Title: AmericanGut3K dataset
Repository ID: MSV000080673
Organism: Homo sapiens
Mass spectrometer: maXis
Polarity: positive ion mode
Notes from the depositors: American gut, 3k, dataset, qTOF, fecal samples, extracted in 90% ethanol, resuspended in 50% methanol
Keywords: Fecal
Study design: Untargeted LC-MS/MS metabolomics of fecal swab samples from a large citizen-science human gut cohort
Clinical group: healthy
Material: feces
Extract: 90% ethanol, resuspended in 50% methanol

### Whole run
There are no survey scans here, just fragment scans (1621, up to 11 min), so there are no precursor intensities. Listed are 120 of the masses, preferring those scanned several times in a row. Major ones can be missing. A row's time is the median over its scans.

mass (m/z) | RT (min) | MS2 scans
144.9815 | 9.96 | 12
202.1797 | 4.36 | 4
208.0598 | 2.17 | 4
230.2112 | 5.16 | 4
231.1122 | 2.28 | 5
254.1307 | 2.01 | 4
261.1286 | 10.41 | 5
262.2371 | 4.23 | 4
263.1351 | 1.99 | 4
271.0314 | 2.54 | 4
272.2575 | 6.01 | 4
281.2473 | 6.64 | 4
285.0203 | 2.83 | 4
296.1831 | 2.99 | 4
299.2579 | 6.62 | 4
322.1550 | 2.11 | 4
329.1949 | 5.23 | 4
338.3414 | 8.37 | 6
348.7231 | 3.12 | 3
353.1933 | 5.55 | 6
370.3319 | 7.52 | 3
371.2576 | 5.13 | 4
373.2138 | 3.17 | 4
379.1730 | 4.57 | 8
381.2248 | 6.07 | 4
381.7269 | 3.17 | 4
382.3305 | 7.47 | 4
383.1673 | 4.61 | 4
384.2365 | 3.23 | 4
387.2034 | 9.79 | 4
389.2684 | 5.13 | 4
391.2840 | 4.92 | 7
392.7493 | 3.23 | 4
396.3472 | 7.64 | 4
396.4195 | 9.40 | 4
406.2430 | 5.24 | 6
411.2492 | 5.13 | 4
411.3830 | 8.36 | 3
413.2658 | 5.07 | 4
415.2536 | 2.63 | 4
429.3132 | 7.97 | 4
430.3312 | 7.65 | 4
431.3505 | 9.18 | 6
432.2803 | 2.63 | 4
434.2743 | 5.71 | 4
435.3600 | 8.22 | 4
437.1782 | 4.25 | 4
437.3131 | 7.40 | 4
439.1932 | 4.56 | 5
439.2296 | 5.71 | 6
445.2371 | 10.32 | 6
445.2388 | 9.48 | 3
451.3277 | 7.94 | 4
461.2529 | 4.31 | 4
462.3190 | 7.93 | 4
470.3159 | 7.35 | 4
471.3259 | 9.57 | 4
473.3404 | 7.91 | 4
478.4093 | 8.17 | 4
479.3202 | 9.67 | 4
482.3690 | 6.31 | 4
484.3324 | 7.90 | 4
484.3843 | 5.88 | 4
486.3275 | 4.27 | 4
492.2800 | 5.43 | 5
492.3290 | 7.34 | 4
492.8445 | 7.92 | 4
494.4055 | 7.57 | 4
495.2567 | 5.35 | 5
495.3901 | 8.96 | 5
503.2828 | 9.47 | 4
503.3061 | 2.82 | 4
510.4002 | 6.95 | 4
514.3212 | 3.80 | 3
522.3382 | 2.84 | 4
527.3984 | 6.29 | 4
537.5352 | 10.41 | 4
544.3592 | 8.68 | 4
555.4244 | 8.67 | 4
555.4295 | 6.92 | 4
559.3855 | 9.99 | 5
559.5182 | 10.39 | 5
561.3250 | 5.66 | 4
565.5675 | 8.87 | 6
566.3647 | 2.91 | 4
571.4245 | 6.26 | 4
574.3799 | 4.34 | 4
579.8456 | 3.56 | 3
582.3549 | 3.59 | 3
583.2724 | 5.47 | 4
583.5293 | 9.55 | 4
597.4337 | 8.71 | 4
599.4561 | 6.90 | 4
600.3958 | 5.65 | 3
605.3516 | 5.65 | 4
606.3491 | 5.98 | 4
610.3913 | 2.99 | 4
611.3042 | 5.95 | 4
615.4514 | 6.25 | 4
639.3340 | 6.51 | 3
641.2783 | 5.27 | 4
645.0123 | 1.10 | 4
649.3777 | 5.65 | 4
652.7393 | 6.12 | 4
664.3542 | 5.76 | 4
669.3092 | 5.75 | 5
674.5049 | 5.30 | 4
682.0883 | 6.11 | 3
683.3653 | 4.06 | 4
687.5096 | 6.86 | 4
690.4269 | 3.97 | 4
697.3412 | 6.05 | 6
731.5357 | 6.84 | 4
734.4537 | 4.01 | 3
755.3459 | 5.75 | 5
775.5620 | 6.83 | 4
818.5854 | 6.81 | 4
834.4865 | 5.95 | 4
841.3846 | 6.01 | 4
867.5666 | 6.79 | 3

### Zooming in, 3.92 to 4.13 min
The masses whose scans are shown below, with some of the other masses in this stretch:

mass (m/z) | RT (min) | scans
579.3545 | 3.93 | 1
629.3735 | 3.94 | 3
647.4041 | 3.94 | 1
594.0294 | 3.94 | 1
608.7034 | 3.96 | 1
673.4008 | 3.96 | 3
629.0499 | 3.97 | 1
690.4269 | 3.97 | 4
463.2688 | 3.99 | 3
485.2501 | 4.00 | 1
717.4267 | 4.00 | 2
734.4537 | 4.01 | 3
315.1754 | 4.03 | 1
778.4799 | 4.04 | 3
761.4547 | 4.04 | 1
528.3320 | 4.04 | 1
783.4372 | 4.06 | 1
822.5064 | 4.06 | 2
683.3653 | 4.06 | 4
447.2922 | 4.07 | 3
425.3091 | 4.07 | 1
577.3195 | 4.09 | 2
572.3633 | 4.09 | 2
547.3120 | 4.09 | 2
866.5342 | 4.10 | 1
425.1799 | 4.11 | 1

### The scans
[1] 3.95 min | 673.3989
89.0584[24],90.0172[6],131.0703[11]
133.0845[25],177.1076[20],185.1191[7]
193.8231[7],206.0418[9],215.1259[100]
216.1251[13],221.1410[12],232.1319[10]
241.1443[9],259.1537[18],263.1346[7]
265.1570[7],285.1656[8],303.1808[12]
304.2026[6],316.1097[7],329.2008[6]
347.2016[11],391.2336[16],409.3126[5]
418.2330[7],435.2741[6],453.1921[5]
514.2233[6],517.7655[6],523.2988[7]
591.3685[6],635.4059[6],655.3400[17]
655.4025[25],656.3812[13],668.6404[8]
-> Ion formula probably C31H61O15+. A better scan would help confirm this.
Peak assignments:
- 89.0584: C4H9O2+
- 131.0703: C6H11O3+
- 133.0845: C6H13O3+
- 215.1259: C11H19O4+
- 259.1537: C13H23O5+
- 265.1570: C19H21O+
- 409.3126: C21H45O7+
- 591.3685: C30H55O11+

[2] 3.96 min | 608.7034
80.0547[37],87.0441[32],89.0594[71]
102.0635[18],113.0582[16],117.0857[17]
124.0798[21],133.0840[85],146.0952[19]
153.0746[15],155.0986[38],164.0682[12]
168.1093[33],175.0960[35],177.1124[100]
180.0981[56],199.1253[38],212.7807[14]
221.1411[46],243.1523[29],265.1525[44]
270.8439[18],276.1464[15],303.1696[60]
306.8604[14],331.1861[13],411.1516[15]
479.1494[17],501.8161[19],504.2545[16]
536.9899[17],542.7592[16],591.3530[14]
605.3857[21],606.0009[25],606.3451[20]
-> By mass alone: 146.0952 C10H12N+, 89.0594 C4H9O2+, 87.0441 C4H7O2+. Formula: undetermined. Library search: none.

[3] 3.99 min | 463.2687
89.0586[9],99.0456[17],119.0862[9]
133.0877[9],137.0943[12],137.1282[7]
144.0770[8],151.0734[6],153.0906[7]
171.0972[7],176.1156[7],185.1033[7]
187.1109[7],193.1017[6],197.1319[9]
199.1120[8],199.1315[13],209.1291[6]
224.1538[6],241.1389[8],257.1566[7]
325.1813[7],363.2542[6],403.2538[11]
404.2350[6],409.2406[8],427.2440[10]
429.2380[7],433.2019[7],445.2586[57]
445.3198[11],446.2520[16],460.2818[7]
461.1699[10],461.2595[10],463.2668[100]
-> Ion formula probably C26H39O7+.

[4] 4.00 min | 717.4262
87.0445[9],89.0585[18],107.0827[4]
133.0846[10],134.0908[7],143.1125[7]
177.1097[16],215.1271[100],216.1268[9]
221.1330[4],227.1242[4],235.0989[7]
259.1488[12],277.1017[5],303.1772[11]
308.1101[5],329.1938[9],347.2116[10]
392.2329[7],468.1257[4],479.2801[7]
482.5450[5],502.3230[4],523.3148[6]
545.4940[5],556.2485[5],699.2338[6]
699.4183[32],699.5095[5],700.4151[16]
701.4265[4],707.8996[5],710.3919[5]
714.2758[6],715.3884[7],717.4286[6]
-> Likely formula C33H64O16 ([M+H]+, ion C33H65O16+). A better scan would help confirm this.
Peak assignments:
- 87.0445: C4H7O2+
- 89.0585: C4H9O2+
- 133.0846: C6H13O3+
- 215.1271: C11H19O4+
- 303.1772: C15H27O6+
- 329.1938: C17H29O6+
- 479.2801: C23H43O10+
- 717.4286: precursor
Chance of each structure for C33H64O16 [M+H]+:
- O=C(O)CCCCCCCC(=O)OCCOCCOCCOCCOCCOCCOCCOCCOCCOCCOCCOCCO (in silico), p=7%
- O=C(CCCCCCCC(=O)OCCOCCOCCOCCOCCOCCO)OCCOCCOCCOCCOCCOCCO (in silico), p=3%
- none of these, p=90%

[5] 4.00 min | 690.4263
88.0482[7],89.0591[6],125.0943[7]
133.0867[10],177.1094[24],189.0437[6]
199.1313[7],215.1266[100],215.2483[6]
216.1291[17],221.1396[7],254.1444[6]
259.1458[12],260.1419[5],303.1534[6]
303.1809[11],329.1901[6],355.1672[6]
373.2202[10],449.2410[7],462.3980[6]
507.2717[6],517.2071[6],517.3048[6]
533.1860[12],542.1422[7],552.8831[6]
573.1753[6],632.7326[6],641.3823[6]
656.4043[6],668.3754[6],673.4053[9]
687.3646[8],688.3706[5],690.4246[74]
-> Likely formula C31H60O15 ([M+NH4]+, ion C31H64NO15+). A better scan would help confirm this.
Peak assignments:
- 89.0591: C4H9O2+
- 199.1313: C11H19O3+
- 215.1266: C11H19O4+
- 259.1458: C20H19+
- 260.1419: C19H18N+
- 303.1809: C18H25NO3+•
- 329.1901: C24H25O+
- 355.1672: C25H23O2+
- 373.2202: C19H33O7+
- 690.4246: precursor
Chance of each structure for C31H60O15 [M+NH4]+:
- O=C(O)CCCCCCCC(=O)OCCOCCOCCOCCOCCOCCOCCOCCOCCOCCOCCO (in silico), p=16%
- none of these, p=84%

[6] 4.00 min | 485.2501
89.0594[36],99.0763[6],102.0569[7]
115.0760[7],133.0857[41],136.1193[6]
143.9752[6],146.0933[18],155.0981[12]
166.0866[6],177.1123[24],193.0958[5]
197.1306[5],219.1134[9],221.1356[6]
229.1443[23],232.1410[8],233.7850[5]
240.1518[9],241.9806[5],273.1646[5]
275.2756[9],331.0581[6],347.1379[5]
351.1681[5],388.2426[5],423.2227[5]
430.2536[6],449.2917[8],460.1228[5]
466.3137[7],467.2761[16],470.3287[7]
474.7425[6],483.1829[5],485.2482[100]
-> Ion formula probably C26H38NaO7+. Another ion of the same compound would help confirm this.

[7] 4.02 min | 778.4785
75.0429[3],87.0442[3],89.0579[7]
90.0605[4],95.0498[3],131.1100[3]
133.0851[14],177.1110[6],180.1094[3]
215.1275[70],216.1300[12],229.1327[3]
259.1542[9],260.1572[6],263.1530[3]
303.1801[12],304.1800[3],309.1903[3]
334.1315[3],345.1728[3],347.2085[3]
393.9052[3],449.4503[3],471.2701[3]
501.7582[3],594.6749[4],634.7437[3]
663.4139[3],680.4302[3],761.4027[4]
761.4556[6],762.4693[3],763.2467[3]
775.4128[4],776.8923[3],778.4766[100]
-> Ion formula probably C35H72NO17+.
Peak assignments:
- 75.0429: C3H7O2+
- 87.0442: C4H7O2+
- 133.0851: C6H13O3+
- 215.1275: C11H19O4+
- 259.1542: C13H23O5+
- 303.1801: C15H27O6+
- 309.1903: C14H29O7+
- 334.1315: C10H24NO11+
- 345.1728: C13H29O10+
- 663.4139: C30H63O15+
- 778.4766: precursor
Chance of each structure for C35H68O17 [M+NH4]+:
- C#CCOCCOCCOCCOCCOCCOCCOCCOCCOCCOCCOCCOCCOCCOCCOCCOCCO, p=21%
- none of these, p=79%

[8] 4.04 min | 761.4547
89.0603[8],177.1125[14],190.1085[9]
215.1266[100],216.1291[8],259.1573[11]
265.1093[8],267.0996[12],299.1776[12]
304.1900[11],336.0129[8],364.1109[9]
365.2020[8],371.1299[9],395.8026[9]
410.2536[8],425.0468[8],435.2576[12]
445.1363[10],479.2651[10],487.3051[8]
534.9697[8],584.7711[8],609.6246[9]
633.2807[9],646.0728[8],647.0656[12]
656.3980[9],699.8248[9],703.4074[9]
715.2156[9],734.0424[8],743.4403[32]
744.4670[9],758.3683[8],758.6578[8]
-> Likely formula C35H68O17 ([M+H]+, ion C35H69O17+). A better scan would help confirm this.
Peak assignments:
- 215.1266: C11H19O4+
- 267.0996: C17H15O3+
- 299.1776: C23H23+
- 371.1299: C17H23O9+
- 435.2576: C21H39O9+
- 703.4074: C32H63O16+
- 743.4403: C35H67O16+
Chance of each structure for C35H68O17 [M+H]+:
- O=C(O)CCCCCCCC(=O)OCCOCCOCCOCCOCCOCCOCCOCCOCCOCCOCCOCCOCCO (in silico), p=15%
- none of these, p=85%

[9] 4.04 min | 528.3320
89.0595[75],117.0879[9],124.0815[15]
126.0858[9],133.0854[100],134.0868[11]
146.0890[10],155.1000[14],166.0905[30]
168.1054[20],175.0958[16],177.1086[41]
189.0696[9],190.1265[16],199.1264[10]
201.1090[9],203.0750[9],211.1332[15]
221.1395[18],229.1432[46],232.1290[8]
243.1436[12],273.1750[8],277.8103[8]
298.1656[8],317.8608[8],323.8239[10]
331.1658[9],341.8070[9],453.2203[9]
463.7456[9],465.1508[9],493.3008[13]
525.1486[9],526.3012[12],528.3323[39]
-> By mass alone: 133.0854 C6H13O3+, 89.0595 C4H9O2+. Formula: undetermined. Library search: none.

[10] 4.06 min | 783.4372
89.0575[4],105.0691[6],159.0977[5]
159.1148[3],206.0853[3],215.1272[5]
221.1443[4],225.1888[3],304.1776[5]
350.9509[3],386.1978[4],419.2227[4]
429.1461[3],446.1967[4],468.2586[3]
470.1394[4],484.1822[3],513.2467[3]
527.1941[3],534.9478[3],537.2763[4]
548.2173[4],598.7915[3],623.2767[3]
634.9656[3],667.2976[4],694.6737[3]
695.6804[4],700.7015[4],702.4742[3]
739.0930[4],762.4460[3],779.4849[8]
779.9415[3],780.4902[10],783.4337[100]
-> Elutes with scan 8, and the two masses fit one molecule, C35H68O17, as [M+H]+ there and [M+Na]+ here. So this ion is probably C35H68NaO17+.

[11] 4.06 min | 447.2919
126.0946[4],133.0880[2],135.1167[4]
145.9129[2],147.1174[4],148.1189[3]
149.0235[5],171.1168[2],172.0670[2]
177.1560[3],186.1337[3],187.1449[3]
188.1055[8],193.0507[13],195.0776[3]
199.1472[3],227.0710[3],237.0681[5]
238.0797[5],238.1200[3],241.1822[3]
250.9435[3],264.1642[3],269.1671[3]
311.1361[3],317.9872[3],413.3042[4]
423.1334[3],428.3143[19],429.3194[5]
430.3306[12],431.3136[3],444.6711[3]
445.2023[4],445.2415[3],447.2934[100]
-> Ion formula probably C21H44NaO8+. Another ion of the same compound would help confirm this.

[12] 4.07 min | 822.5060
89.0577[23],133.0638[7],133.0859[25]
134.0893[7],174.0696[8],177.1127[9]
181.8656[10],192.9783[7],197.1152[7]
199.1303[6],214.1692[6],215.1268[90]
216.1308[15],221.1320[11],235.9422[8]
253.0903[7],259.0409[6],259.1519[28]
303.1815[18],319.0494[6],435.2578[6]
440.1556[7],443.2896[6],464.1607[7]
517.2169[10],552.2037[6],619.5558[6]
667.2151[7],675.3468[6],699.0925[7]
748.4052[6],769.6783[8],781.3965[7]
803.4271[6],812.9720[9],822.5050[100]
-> Likely formula C37H72O18 ([M+NH4]+, ion C37H76NO18+). A better scan would help confirm this.
Peak assignments:
- 133.0638: C9H9O+
- 133.0859: C6H13O3+
- 197.1152: C11H17O3+
- 215.1268: C11H19O4+
- 221.1320: C17H17+
- 253.0903: C9H17O8+
- 259.1519: C13H23O5+
- 303.1815: C18H25NO3+•
- 319.0494: C8H15O13+
- 435.2578: C21H39O9+
- 443.2896: C31H39O2+
- 464.1607: C15H30NO15+
- 822.5050: precursor
Chance of each structure for C37H72O18 [M+NH4]+:
- O=C(O)CCCCCCCC(=O)OCCOCCOCCOCCOCCOCCOCCOCCOCCOCCOCCOCCOCCOCCO (in silico), p=16%
- none of these, p=84%

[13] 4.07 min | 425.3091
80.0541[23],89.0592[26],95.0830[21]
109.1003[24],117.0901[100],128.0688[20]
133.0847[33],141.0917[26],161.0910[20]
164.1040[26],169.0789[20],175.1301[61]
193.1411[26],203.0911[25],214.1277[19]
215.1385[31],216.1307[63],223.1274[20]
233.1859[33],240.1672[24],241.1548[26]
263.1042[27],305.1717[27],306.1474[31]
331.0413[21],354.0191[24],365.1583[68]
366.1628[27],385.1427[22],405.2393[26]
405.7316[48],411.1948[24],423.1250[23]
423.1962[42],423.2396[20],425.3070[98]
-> Ion formula probably C21H45O8+. A better scan would help confirm this.

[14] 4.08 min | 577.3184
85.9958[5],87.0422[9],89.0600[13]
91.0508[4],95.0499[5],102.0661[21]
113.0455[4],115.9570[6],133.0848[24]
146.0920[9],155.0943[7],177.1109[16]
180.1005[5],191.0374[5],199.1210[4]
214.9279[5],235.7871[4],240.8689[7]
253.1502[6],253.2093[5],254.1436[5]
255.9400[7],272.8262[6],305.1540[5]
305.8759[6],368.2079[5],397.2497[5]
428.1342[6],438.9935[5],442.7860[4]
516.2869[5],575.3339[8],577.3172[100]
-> Ion formula probably C28H49O12+. A better scan would help confirm this.

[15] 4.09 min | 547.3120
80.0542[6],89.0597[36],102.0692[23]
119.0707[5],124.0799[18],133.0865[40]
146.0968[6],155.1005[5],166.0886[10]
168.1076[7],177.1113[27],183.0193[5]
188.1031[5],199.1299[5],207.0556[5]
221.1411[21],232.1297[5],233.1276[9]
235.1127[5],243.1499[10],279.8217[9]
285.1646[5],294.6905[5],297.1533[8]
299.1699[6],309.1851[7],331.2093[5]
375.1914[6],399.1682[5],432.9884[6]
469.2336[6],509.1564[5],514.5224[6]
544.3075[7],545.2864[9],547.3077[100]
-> Ion formula probably C27H47O11+. A better scan would help confirm this.

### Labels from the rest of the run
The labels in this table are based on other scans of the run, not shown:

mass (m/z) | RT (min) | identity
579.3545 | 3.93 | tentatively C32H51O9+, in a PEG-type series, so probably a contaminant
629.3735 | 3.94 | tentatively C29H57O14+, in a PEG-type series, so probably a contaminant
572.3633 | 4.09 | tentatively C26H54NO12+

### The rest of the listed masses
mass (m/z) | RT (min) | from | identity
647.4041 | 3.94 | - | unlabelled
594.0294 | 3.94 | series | likely a PEG-type polymer or detergent, one of a series 44.026 Da apart in neutral mass
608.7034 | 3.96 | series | likely a PEG-type polymer or detergent, one of a series 44.026 Da apart in neutral mass
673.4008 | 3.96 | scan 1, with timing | probably [M+H]+ of the molecule that gives 690.4269 (C31H60O15), in a PEG-type series, so probably a contaminant
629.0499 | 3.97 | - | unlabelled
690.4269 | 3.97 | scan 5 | probably C31H60O15 [M+NH4]+, in a PEG-type series, so probably a contaminant
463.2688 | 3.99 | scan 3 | tentatively C26H39O7+
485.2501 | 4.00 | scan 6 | tentatively C26H38NaO7+
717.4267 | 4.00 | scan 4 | probably C33H64O16 [M+H]+, in a PEG-type series, so probably a contaminant
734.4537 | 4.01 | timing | probably [M+NH4]+ of the molecule that gives 717.4267 (C33H64O16), in a PEG-type series, so probably a contaminant
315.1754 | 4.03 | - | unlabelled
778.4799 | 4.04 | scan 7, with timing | probably [M+NH4]+ of the molecule that gives 761.4547 (C35H68O17), in a PEG-type series, so probably a contaminant
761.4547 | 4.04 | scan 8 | probably C35H68O17 [M+H]+, in a PEG-type series, so probably a contaminant
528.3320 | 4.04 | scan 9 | unlabelled
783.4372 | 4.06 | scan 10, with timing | probably [M+Na]+ of the molecule that gives 761.4547 (C35H68O17), in a PEG-type series, so probably a contaminant
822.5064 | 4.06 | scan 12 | probably C37H72O18 [M+NH4]+, in a PEG-type series, so probably a contaminant
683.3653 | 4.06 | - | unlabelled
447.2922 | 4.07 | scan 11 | tentatively C21H44NaO8+
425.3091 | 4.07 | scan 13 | tentatively C21H45O8+
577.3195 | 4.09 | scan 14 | tentatively C28H49O12+
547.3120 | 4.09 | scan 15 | tentatively C27H47O11+
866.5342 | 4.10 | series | likely a PEG-type polymer or detergent, one of a series 44.026 Da apart in neutral mass
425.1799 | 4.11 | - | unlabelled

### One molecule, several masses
- At 3.97 min, 2 masses probably come from one molecule, C31H60O15, in a PEG-type series, so probably a contaminant: 690.4269 [M+NH4]+ and 673.4008 [M+H]+.
- At 4.00 min, 2 masses probably come from one molecule, C33H64O16, in a PEG-type series, so probably a contaminant: 717.4267 [M+H]+ and 734.4537 [M+NH4]+.
- At 4.04 min, 3 masses probably come from one molecule, C35H68O17, in a PEG-type series, so probably a contaminant: 761.4547 [M+H]+, 783.4372 [M+Na]+ and 778.4799 [M+NH4]+.